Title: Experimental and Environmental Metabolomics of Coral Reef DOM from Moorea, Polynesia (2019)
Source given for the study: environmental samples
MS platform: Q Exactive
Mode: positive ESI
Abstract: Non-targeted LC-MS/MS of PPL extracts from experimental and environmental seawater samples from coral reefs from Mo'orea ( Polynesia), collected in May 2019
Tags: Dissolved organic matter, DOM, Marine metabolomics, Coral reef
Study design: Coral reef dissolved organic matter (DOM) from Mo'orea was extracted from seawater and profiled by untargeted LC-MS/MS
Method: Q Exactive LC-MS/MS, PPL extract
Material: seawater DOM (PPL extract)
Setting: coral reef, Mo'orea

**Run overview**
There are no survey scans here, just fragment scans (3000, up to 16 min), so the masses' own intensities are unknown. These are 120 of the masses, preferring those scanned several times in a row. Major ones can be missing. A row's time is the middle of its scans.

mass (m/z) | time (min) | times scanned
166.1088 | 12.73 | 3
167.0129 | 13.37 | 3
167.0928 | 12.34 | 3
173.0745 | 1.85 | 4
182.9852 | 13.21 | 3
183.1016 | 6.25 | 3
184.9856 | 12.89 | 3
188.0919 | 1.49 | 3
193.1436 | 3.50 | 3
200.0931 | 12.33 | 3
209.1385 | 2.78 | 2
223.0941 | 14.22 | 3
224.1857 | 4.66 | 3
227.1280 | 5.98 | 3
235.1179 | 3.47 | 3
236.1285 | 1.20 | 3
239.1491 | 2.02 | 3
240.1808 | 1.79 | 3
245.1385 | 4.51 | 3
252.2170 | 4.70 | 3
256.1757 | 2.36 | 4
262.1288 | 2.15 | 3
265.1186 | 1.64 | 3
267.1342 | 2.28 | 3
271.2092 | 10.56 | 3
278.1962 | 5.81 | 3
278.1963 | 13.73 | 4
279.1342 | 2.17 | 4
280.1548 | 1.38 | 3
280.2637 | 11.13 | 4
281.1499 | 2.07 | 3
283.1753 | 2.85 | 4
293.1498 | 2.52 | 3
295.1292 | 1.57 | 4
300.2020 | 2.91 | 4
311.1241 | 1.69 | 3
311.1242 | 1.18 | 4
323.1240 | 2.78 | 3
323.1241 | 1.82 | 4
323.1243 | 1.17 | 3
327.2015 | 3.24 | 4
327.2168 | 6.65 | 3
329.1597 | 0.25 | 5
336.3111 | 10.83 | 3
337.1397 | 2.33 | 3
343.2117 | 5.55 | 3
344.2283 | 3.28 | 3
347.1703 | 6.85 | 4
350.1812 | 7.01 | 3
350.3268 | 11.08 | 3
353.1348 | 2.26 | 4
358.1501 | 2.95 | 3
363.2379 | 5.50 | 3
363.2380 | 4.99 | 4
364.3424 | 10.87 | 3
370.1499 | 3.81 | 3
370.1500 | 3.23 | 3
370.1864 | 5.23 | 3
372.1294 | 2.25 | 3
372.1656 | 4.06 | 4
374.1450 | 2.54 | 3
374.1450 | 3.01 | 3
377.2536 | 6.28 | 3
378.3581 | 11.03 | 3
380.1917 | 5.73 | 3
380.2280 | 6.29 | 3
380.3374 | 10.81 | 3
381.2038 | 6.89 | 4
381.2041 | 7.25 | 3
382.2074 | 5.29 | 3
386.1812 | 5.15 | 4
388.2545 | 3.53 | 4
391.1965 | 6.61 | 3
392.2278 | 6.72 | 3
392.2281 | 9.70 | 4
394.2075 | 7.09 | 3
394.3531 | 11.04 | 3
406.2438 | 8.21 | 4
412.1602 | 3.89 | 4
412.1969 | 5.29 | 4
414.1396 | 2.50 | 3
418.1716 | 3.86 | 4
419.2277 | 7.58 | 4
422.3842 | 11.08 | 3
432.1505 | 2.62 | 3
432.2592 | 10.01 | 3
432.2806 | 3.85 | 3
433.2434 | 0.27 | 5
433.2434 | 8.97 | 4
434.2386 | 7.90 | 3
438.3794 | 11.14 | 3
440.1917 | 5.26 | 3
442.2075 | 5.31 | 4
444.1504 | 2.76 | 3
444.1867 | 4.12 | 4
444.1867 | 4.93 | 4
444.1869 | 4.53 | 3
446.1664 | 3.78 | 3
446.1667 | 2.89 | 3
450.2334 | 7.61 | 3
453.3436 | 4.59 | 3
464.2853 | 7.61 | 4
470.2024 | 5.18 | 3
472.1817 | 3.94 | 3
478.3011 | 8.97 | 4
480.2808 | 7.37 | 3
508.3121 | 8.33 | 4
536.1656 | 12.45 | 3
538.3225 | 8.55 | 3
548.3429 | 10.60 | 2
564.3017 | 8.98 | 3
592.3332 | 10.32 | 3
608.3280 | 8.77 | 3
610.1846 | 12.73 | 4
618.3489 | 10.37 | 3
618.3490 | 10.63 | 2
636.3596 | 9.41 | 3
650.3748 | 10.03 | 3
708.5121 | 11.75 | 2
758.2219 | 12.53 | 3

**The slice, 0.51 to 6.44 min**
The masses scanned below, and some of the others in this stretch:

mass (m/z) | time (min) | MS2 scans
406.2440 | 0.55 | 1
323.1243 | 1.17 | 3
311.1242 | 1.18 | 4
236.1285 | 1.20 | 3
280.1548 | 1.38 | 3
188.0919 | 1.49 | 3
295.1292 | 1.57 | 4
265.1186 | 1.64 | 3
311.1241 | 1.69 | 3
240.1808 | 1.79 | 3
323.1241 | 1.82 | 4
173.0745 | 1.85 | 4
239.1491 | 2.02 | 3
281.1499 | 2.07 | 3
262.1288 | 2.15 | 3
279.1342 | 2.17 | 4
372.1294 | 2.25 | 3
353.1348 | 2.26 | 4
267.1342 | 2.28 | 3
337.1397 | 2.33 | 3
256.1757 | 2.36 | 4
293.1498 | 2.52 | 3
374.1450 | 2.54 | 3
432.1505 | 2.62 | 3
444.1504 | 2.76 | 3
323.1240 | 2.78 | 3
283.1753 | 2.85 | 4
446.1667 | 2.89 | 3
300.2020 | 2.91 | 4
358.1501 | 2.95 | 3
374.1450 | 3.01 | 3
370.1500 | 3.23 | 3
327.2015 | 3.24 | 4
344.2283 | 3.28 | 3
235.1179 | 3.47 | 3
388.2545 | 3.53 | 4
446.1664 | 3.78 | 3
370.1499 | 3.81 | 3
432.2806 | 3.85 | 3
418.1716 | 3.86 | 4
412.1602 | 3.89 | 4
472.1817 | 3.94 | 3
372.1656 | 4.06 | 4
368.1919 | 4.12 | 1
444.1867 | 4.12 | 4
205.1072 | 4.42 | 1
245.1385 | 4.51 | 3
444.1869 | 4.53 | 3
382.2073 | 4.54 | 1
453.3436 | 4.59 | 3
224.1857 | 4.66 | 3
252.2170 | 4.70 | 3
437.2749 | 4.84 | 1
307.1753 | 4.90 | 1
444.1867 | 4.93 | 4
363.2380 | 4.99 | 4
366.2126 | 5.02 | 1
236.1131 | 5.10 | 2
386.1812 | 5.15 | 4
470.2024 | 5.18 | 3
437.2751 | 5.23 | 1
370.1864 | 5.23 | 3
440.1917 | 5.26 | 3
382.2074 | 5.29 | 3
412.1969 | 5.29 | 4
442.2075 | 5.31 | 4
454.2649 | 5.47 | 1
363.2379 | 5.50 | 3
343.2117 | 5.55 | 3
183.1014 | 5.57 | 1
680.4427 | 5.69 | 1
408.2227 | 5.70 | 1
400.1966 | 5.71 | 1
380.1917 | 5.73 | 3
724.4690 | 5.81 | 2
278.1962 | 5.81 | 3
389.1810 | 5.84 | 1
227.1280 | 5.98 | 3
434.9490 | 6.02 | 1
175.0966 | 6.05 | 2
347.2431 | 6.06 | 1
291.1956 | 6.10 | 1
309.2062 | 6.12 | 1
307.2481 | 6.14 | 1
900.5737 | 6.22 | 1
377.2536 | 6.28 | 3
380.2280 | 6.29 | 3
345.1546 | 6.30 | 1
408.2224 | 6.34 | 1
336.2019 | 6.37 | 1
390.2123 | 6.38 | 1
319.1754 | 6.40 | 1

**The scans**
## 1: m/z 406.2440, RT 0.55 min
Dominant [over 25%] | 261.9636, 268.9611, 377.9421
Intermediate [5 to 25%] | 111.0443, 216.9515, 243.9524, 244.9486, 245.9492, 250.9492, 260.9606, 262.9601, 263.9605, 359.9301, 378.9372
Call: Fragments with one fitting formula: 111.0443 C6H7O2+.

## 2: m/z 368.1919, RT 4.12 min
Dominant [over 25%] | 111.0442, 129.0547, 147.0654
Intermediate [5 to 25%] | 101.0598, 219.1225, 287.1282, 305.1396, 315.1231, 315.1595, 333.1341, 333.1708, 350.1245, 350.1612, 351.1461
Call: Ion C15H30NO9+, likely [M+NH4]+ of C15H26O9; structure open. Confidence 0.98.
Annotated peaks: m/z 101.0598 C5H9O2+; m/z 111.0442 C6H7O2+; m/z 219.1225 C10H19O5+

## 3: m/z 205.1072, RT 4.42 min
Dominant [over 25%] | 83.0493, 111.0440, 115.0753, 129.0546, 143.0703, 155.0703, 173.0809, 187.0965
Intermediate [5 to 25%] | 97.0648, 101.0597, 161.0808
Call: Ion C9H17O5+, likely [M+H]+ of C9H16O5; structure open. Confidence 0.98.
Chance of each structure for C9H16O5 [M+H]+: COC(=O)CCCCC(=O)OCCO (in silico), p=7%; O=C(O)CCCCCC(=O)OCCO (in silico), p=4%; none of these, p=89%
Annotated peaks: m/z 83.0493 C5H7O+; m/z 97.0648 C6H9O+; m/z 101.0597 C5H9O2+; m/z 111.0440 C6H7O2+; m/z 115.0753 C6H11O2+; m/z 143.0703 C7H11O3+; m/z 155.0703 C8H11O3+; m/z 161.0808 C7H13O4+; m/z 173.0809 C8H13O4+; m/z 187.0965 C9H15O4+

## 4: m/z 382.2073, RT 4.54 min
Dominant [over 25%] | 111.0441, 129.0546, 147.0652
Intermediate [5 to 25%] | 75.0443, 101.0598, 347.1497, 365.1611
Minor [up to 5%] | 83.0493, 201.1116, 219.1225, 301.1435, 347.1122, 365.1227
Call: Ion C16H32NO9+, likely [M+NH4]+ of C16H28O9; structure open. Confidence 0.97.
Annotated peaks: m/z 75.0443 C3H7O2+; m/z 83.0493 C5H7O+; m/z 101.0598 C5H9O2+; m/z 111.0441 C6H7O2+; m/z 201.1116 C10H17O4+; m/z 219.1225 C10H19O5+

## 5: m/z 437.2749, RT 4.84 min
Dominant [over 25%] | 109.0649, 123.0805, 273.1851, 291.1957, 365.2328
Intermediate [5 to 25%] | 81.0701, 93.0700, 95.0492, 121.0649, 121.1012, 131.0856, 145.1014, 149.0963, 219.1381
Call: Ion C21H41O9+, likely [M+H]+ of C21H40O9; structure open. Confidence 0.98.
Annotated peaks: m/z 81.0701 C6H9+; m/z 93.0700 C7H9+; m/z 95.0492 C6H7O+; m/z 109.0649 C7H9O+; m/z 121.0649 C8H9O+; m/z 121.1012 C9H13+; m/z 123.0805 C8H11O+; m/z 131.0856 C10H11+; m/z 145.1014 C11H13+; m/z 149.0963 C10H13O+; m/z 219.1381 C14H19O2+; m/z 273.1851 C18H25O2+; m/z 291.1957 C18H27O3+; m/z 365.2328 C21H33O5+

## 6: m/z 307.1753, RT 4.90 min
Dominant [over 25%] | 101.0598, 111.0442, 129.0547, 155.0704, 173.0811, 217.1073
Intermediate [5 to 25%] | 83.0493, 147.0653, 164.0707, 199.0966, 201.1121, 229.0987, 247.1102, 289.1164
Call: Ion C14H27O7+, likely [M+H]+ of C14H26O7; structure open. Confidence 0.99.
Annotated peaks: m/z 83.0493 C5H7O+; m/z 101.0598 C5H9O2+; m/z 111.0442 C6H7O2+; m/z 155.0704 C8H11O3+; m/z 173.0811 C8H13O4+; m/z 201.1121 C10H17O4+; m/z 217.1073 C10H17O5+

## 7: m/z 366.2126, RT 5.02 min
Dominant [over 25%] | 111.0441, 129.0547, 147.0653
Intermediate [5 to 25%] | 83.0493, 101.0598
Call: Ion C16H32NO8+, likely [M+NH4]+ of C16H28O8; structure open. Confidence 0.99.
Annotated peaks: m/z 83.0493 C5H7O+; m/z 101.0598 C5H9O2+; m/z 111.0441 C6H7O2+

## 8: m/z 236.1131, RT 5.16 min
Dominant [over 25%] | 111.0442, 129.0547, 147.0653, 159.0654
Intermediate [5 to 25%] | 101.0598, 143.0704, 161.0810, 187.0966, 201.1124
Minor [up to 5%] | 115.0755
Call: Ion C9H18NO6+, likely [M+NH4]+ of C9H14O6; structure open. Confidence 0.99.
Chance of each structure for C9H14O6 [M+NH4]+: triacetin, CC(=O)OCC(COC(C)=O)OC(C)=O, p=24%; 1,1-diacetyloxypropan-2-yl acetate, CC(=O)OC(C)C(OC(C)=O)OC(C)=O, p=9%; 6-(acetyloxymethoxy)-6-oxohexanoic acid, CC(=O)OCOC(=O)CCCCC(=O)O, p=9%; 3,3-diacetyloxypropyl acetate, CC(=O)OCCC(OC(C)=O)OC(C)=O, p=5%; none of these, p=53%
Annotated peaks: m/z 101.0598 C5H9O2+; m/z 111.0442 C6H7O2+; m/z 115.0755 C6H11O2+; m/z 143.0704 C7H11O3+; m/z 159.0654 C7H11O4+; m/z 161.0810 C7H13O4+

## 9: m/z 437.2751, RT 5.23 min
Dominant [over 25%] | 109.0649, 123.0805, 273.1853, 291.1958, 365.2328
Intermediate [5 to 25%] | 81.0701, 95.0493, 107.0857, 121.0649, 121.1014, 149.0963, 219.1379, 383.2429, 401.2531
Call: Ion C21H41O9+, likely [M+H]+ of C21H40O9; structure open. Confidence 0.98.
Annotated peaks: m/z 81.0701 C6H9+; m/z 95.0493 C6H7O+; m/z 107.0857 C8H11+; m/z 109.0649 C7H9O+; m/z 121.0649 C8H9O+; m/z 121.1014 C9H13+; m/z 123.0805 C8H11O+; m/z 149.0963 C10H13O+; m/z 219.1379 C14H19O2+; m/z 273.1853 C18H25O2+; m/z 291.1958 C18H27O3+; m/z 365.2328 C21H33O5+; m/z 383.2429 C21H35O6+; m/z 401.2531 C21H37O7+

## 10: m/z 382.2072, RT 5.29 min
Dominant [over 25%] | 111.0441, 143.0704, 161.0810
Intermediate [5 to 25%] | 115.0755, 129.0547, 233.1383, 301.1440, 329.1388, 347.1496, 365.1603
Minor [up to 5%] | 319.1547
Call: Ion C16H32NO9+, likely [M+NH4]+ of C16H28O9; structure open. Confidence 0.99.
Annotated peaks: m/z 111.0441 C6H7O2+; m/z 115.0755 C6H11O2+; m/z 143.0704 C7H11O3+; m/z 161.0810 C7H13O4+; m/z 233.1383 C11H21O5+

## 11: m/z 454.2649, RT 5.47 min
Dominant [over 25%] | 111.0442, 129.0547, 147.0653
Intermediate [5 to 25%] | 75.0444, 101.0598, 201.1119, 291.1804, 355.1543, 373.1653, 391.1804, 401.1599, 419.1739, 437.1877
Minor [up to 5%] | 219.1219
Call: Ion formula C20H40NO10+; adduct and structure open. Confidence 0.95. Likely class: Fatty Acyls.
Annotated peaks: m/z 75.0444 C3H7O2+; m/z 101.0598 C5H9O2+; m/z 111.0442 C6H7O2+; m/z 201.1119 C10H17O4+; m/z 219.1219 C10H19O5+; m/z 291.1804 C14H27O6+

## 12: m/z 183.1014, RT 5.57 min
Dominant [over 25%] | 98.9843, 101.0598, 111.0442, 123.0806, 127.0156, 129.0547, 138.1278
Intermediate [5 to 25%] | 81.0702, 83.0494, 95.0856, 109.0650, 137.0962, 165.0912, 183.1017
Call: Ion formula C10H15O3+; adduct and structure open. May be an in-source fragment. Confidence 0.99.
Annotated peaks: m/z 81.0702 C6H9+; m/z 83.0494 C5H7O+; m/z 95.0856 C7H11+; m/z 101.0598 C5H9O2+; m/z 109.0650 C7H9O+; m/z 111.0442 C6H7O2+; m/z 123.0806 C8H11O+; m/z 137.0962 C9H13O+; m/z 165.0912 C10H13O2+; m/z 183.1017 C10H15O3+ (precursor)

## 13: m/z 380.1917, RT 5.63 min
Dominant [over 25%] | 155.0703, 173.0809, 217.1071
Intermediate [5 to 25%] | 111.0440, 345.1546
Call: [M+NH4]+ of C16H26O9, probably O=C(O)CCCCC(=O)OCCOCCOC(=O)CCCCC(=O)O. Confidence 0.79.
Chance of each structure for C16H26O9 [M+NH4]+: O=C(O)CCCCC(=O)OCCOCCOC(=O)CCCCC(=O)O, p=79%; none of these, p=21%
Annotated peaks: m/z 111.0440 C6H7O2+; m/z 155.0703 C8H11O3+; m/z 173.0809 C8H13O4+ (*CCOC(=O)CCCCC(=O)O); m/z 217.1071 C10H17O5+ (*CCOCCOC(=O)CCCCC(=O)O); m/z 345.1546 C16H25O8+

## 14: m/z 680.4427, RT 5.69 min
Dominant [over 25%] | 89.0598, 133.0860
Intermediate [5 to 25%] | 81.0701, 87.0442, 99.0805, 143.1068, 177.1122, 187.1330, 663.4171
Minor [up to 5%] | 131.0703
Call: Tentatively OCCOCCOCCOCCOCCOCCOCCCCOCCOCCOCCOCCOCCOCCOCCO or a related isomer (C30H62O15, [M+NH4]+). Confidence 0.52. Likely class: Organooxygen compounds.
Annotated peaks: m/z 81.0701 C6H9+; m/z 87.0442 C4H7O2+; m/z 89.0598 C4H9O2+; m/z 99.0805 C6H11O+; m/z 131.0703 C6H11O3+; m/z 133.0860 C6H13O3+; m/z 143.1068 C8H15O2+; m/z 177.1122 C8H17O4+; m/z 187.1330 C10H19O3+; m/z 663.4171 C30H63O15+

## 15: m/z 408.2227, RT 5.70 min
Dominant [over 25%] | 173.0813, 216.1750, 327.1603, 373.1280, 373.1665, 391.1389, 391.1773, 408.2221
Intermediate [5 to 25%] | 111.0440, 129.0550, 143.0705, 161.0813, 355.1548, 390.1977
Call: Best ion formula, uncertain: C18H34NO9+. A better scan would help confirm this. Much of the strong signal is not assigned to this ion.

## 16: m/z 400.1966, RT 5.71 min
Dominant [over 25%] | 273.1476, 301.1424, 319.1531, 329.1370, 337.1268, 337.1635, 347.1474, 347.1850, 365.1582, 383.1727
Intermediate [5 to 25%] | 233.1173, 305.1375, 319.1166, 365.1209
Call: Ion C19H30NO8+, likely [M+NH4]+ of C19H26O8; structure open.

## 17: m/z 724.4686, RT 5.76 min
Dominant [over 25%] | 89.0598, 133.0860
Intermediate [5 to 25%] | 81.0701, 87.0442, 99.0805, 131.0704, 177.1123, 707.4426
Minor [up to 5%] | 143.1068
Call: Best ion formula, uncertain: C32H70NO16+. Confidence 0.59.
Chance of each structure for C32H66O16 [M+NH4]+: OCCOCCOCCOCCOCCOCCOCCOCCCCOCCOCCOCCOCCOCCOCCOCCO (in silico), p=11%; CCOCCOCCOCCOCCOCCOCCOCCOCCOCCOCCOCCOCCOCCOCCOCCO, p=4%; none of these, p=85%
Annotated peaks: m/z 81.0701 C6H9+; m/z 87.0442 C4H7O2+; m/z 89.0598 C4H9O2+; m/z 99.0805 C6H11O+; m/z 131.0704 C6H11O3+; m/z 133.0860 C6H13O3+; m/z 143.1068 C8H15O2+; m/z 177.1123 C8H17O4+; m/z 707.4426 C32H67O16+

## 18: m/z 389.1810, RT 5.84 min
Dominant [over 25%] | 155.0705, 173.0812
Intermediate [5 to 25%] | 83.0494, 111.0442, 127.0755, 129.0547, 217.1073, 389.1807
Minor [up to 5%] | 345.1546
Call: Best ion formula, uncertain: C18H29O9+. Confidence 0.85.
Annotated peaks: m/z 83.0494 C5H7O+; m/z 111.0442 C6H7O2+; m/z 127.0755 C7H11O2+; m/z 155.0705 C8H11O3+; m/z 173.0812 C8H13O4+; m/z 217.1073 C10H17O5+; m/z 345.1546 C16H25O8+; m/z 389.1807 C18H29O9+ (precursor)

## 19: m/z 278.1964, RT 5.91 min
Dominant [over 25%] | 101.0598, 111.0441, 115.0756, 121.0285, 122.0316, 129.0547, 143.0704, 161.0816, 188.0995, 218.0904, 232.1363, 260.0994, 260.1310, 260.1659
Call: Best ion formula, uncertain: C13H28NO5+. A better scan would help confirm this. Confidence 0.89.
Annotated peaks: m/z 101.0598 C5H9O2+; m/z 111.0441 C6H7O2+; m/z 115.0756 C6H11O2+; m/z 121.0285 C7H5O2+; m/z 143.0704 C7H11O3+; m/z 161.0816 C7H13O4+

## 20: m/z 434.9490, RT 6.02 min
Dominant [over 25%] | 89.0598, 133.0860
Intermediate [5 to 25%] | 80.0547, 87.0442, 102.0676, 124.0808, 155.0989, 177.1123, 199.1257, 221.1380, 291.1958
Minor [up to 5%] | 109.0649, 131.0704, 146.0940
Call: Fragments with one fitting formula: 133.0860 C6H13O3+, 89.0598 C4H9O2+, 87.0442 C4H7O2+.

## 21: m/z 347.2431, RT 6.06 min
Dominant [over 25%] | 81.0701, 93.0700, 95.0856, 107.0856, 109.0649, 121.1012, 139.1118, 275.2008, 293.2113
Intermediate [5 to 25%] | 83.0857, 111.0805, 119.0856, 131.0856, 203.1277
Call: A weak lead: FA 18:1;O4, C18H34O6, [M+H]+. Confidence 0.68.
Annotated peaks: m/z 81.0701 C6H9+; m/z 83.0857 C6H11+; m/z 93.0700 C7H9+; m/z 95.0856 C7H11+; m/z 107.0856 C8H11+; m/z 109.0649 C7H9O+; m/z 111.0805 C7H11O+; m/z 119.0856 C9H11+; m/z 121.1012 C9H13+; m/z 131.0856 C10H11+; m/z 139.1118 C9H15O+; m/z 203.1277 C10H19O4+; m/z 275.2008 C18H27O2+; m/z 293.2113 C18H29O3+

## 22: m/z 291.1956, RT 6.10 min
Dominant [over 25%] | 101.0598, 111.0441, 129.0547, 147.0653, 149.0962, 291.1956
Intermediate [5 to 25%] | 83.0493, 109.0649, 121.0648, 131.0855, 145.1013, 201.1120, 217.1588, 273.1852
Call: Ion formula C18H27O3+; adduct and structure open. Confidence 0.99.
Annotated peaks: m/z 83.0493 C5H7O+; m/z 101.0598 C5H9O2+; m/z 109.0649 C7H9O+; m/z 111.0441 C6H7O2+; m/z 121.0648 C8H9O+; m/z 131.0855 C10H11+; m/z 145.1013 C11H13+; m/z 149.0962 C10H13O+; m/z 217.1588 C15H21O+; m/z 273.1852 C18H25O2+; m/z 291.1956 C18H27O3+ (precursor)

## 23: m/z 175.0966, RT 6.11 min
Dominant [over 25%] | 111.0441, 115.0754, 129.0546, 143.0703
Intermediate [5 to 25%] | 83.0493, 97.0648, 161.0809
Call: [M+H]+ of C8H14O4, probably Dimethyl adipate, COC(=O)CCCCC(=O)OC. Confidence 0.75. Likely class: Fatty Acyls.
Chance of each structure for C8H14O4 [M+H]+: Dimethyl adipate, COC(=O)CCCCC(=O)OC, p=75%; none of these, p=25%
Annotated peaks: m/z 83.0493 C5H7O+; m/z 97.0648 C6H9O+; m/z 111.0441 C6H7O2+; m/z 115.0754 C6H11O2+ (*CCCCC(=O)OC); m/z 143.0703 C7H11O3+; m/z 161.0809 C7H13O4+

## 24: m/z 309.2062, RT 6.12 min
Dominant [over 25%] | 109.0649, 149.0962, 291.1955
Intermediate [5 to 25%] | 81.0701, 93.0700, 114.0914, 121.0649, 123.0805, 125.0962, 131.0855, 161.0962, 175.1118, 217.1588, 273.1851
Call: Tentatively 16-B1-PhytoP (LMFA02030004), CCC(O)C=CC1=C(CCCCCCCC(=O)O)C(=O)CC1 or a related isomer (C18H28O4, [M+H]+). Confidence 0.53.
Annotated peaks: m/z 81.0701 C6H9+; m/z 93.0700 C7H9+; m/z 109.0649 C7H9O+; m/z 121.0649 C8H9O+; m/z 123.0805 C8H11O+; m/z 125.0962 C8H13O+; m/z 131.0855 C10H11+; m/z 149.0962 C10H13O+; m/z 161.0962 C11H13O+; m/z 175.1118 C12H15O+; m/z 217.1588 C15H21O+; m/z 273.1851 C18H25O2+; m/z 291.1955 C18H27O3+

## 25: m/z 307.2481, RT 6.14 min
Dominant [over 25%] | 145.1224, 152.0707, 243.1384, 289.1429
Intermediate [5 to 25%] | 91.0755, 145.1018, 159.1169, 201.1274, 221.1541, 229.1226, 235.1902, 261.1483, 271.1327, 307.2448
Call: Best ion formula, uncertain: C16H35O5+. A better scan would help confirm this.

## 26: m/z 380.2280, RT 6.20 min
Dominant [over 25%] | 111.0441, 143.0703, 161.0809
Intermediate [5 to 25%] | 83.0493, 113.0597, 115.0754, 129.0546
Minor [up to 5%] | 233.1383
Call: Ion C17H34NO8+, likely [M+NH4]+ of C17H30O8; structure open. Confidence 0.87.
Annotated peaks: m/z 83.0493 C5H7O+; m/z 111.0441 C6H7O2+; m/z 113.0597 C6H9O2+; m/z 115.0754 C6H11O2+; m/z 143.0703 C7H11O3+; m/z 161.0809 C7H13O4+; m/z 233.1383 C11H21O5+

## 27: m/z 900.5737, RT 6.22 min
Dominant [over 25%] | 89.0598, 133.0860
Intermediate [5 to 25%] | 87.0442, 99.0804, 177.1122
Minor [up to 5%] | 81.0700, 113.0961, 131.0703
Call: Best ion formula, uncertain: C40H86NO20+. Confidence 0.51.
Annotated peaks: m/z 81.0700 C6H9+; m/z 87.0442 C4H7O2+; m/z 89.0598 C4H9O2+; m/z 99.0804 C6H11O+; m/z 113.0961 C7H13O+; m/z 131.0703 C6H11O3+; m/z 133.0860 C6H13O3+; m/z 177.1122 C8H17O4+

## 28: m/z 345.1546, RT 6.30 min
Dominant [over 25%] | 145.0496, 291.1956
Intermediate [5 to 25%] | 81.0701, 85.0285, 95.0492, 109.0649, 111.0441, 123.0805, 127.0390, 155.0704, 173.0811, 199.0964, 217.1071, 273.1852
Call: Ion C16H25O8+, likely [M+H]+ of C16H24O8; structure open. Confidence 0.83.
Annotated peaks: m/z 81.0701 C6H9+; m/z 85.0285 C4H5O2+; m/z 95.0492 C6H7O+; m/z 109.0649 C7H9O+; m/z 111.0441 C6H7O2+; m/z 123.0805 C8H11O+; m/z 127.0390 C6H7O3+; m/z 145.0496 C6H9O4+; m/z 155.0704 C8H11O3+; m/z 173.0811 C8H13O4+; m/z 199.0964 C10H15O4+; m/z 217.1071 C10H17O5+

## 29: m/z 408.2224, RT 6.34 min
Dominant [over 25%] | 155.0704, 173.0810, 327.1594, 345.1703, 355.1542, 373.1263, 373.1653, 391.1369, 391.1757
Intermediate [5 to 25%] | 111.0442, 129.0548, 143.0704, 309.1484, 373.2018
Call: Ion formula C18H34NO9+; adduct and structure open. A better scan would help confirm this. Much of the strong signal is not assigned to this ion.

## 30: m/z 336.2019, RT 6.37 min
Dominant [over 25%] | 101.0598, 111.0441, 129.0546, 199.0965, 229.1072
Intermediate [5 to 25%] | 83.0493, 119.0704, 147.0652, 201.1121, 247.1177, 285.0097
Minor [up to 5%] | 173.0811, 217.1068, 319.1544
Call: Ion C15H30NO7+, likely [M+NH4]+ of C15H26O7; structure open. Much of the strong signal is not assigned to this ion.

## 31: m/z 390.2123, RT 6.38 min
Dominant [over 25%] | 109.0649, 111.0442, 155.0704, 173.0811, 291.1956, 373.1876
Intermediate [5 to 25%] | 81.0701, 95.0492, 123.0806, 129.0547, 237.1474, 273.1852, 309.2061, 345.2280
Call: Ion C18H32NO8+, likely [M+NH4]+ of C18H28O8; structure open. Confidence 0.83.
Annotated peaks: m/z 81.0701 C6H9+; m/z 95.0492 C6H7O+; m/z 109.0649 C7H9O+; m/z 111.0442 C6H7O2+; m/z 123.0806 C8H11O+; m/z 155.0704 C8H11O3+; m/z 173.0811 C8H13O4+

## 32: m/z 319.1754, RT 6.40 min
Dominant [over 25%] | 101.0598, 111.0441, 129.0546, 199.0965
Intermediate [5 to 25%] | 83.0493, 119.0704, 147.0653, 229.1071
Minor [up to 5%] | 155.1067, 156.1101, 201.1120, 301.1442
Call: Comes out with scan 30, and together they fit one molecule, C15H26O7, as [M+NH4]+ there and [M+H]+ here. The ion is then C15H27O7+.
Annotated peaks: m/z 83.0493 C5H7O+; m/z 101.0598 C5H9O2+; m/z 111.0441 C6H7O2+; m/z 119.0704 C5H11O3+; m/z 155.1067 C9H15O2+; m/z 199.0965 C10H15O4+; m/z 201.1120 C10H17O4+; m/z 229.1071 C11H17O5+

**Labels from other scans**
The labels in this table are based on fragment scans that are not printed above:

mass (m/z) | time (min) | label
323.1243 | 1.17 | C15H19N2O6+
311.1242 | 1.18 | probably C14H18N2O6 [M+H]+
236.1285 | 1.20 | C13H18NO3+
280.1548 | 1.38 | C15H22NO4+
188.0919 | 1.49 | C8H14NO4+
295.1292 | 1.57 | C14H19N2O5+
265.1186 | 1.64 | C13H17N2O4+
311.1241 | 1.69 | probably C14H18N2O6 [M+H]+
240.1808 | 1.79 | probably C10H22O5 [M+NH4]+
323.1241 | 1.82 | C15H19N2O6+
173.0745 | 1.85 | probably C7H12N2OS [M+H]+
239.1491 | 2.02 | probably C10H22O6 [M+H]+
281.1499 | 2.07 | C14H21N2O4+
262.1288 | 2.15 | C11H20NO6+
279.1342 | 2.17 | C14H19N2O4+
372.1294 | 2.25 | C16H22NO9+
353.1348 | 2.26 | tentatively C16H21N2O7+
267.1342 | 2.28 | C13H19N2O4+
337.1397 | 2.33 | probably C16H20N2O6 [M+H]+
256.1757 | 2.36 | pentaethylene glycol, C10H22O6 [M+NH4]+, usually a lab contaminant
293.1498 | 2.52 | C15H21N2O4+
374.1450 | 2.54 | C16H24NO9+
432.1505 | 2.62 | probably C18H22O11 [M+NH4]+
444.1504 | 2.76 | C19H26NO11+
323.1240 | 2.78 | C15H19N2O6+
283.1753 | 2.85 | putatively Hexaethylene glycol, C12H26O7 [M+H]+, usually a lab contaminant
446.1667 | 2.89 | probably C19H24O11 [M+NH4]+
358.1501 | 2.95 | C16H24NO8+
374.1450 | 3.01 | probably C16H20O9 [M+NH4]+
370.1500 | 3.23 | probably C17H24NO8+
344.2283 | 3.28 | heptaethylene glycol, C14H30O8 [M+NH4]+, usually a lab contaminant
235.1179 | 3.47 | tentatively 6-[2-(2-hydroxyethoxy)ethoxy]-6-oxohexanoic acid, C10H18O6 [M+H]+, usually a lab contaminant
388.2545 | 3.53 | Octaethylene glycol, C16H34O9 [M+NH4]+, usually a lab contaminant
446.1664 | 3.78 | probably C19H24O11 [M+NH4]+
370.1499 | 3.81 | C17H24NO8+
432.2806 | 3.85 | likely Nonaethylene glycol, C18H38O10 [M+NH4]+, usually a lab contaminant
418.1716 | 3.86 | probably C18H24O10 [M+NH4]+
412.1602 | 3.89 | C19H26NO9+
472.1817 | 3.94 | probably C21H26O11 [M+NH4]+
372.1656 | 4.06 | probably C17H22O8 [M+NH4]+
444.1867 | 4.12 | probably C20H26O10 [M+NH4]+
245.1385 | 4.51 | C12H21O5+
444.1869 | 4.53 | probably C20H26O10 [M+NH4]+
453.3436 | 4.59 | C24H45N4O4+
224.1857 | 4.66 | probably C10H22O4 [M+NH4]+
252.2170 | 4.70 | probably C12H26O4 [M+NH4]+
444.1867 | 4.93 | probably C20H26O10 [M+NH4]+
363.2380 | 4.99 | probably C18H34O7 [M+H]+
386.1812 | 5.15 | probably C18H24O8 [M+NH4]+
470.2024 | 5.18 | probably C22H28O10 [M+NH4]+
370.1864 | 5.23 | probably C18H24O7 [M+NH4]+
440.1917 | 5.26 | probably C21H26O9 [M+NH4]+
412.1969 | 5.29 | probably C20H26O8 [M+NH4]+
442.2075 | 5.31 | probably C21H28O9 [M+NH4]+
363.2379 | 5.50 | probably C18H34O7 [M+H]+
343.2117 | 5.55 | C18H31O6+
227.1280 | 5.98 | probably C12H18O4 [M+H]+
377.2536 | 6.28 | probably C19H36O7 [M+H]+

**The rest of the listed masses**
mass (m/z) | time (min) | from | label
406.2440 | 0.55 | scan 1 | not assigned
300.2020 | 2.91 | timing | probably [M+NH4]+ of the molecule that gives 283.1753 (putatively Hexaethylene glycol), usually a lab contaminant
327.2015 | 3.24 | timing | probably [M+H]+ of the molecule that gives 344.2283 (heptaethylene glycol), usually a lab contaminant
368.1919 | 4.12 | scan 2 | probably C15H26O9 [M+NH4]+
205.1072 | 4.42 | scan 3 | probably C9H16O5 [M+H]+
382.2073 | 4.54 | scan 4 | probably C16H28O9 [M+NH4]+
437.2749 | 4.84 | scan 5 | probably C21H40O9 [M+H]+
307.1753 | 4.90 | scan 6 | probably C14H26O7 [M+H]+
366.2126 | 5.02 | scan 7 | probably C16H28O8 [M+NH4]+
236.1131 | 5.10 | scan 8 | probably C9H14O6 [M+NH4]+
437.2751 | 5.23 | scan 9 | probably C21H40O9 [M+H]+
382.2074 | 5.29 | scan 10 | probably C16H28O9 [M+NH4]+
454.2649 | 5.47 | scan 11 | C20H40NO10+
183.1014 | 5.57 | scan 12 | C10H15O3+
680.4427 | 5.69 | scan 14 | tentatively OCCOCCOCCOCCOCCOCCOCCCCOCCOCCOCCOCCOCCOCCOCCO or an isomer, C30H62O15 [M+NH4]+, usually a lab contaminant
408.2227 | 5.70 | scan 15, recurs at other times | tentatively C18H34NO9+ (the spectrum may be mixed) (perhaps background, or a peak's tail)
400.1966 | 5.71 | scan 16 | probably C19H26O8 [M+NH4]+
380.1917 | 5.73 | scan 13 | likely O=C(O)CCCCC(=O)OCCOCCOC(=O)CCCCC(=O)O, C16H26O9 [M+NH4]+, usually a lab contaminant
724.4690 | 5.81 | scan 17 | tentatively C32H70NO16+, in a PEG-type series, so probably a contaminant
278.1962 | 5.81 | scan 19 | tentatively C13H28NO5+
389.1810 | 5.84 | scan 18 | tentatively C18H29O9+
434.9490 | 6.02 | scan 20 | not assigned
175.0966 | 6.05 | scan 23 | likely Dimethyl adipate, C8H14O4 [M+H]+, usually a lab contaminant
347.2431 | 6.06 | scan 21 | tentatively FA 18:1;O4, C18H34O6 [M+H]+
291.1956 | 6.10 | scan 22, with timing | probably [M+H-H2O]+ of the molecule that gives 309.2062 (tentatively 16-B1-PhytoP (LMFA02030004) or an isomer)
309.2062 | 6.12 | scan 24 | tentatively 16-B1-PhytoP (LMFA02030004) or an isomer, C18H28O4 [M+H]+
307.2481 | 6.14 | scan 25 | tentatively C16H35O5+
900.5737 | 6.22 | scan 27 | tentatively C40H86NO20+
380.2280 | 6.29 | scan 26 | probably C17H30O8 [M+NH4]+
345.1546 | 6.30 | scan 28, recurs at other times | probably C16H24O8 [M+H]+ (perhaps background, or a peak's tail)
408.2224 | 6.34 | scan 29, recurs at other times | probably C18H34NO9+ (the spectrum may be mixed) (perhaps background, or a peak's tail)
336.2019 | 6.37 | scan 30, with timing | probably [M+NH4]+ of the molecule that gives 319.1754 (C15H26O7)
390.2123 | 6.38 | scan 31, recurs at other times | probably C18H28O8 [M+NH4]+ (perhaps background, or a peak's tail)
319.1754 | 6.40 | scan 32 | probably C15H26O7 [M+H]+

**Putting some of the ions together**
- At 2.85 min, 2 masses probably come from one molecule, putatively Hexaethylene glycol (C12H26O7), usually a lab contaminant: 283.1753 [M+H]+ and 300.2020 [M+NH4]+.
- At 3.28 min, 2 masses probably come from one molecule, heptaethylene glycol (C14H30O8), usually a lab contaminant: 344.2283 [M+NH4]+ and 327.2015 [M+H]+.
- At 6.12 min, 2 masses probably come from one molecule, tentatively 16-B1-PhytoP (LMFA02030004) or an isomer (C18H28O4): 309.2062 [M+H]+ and 291.1956 [M+H-H2O]+.
- At 6.40 min, 2 masses probably come from one molecule, C15H26O7: 319.1754 [M+H]+ and 336.2019 [M+NH4]+.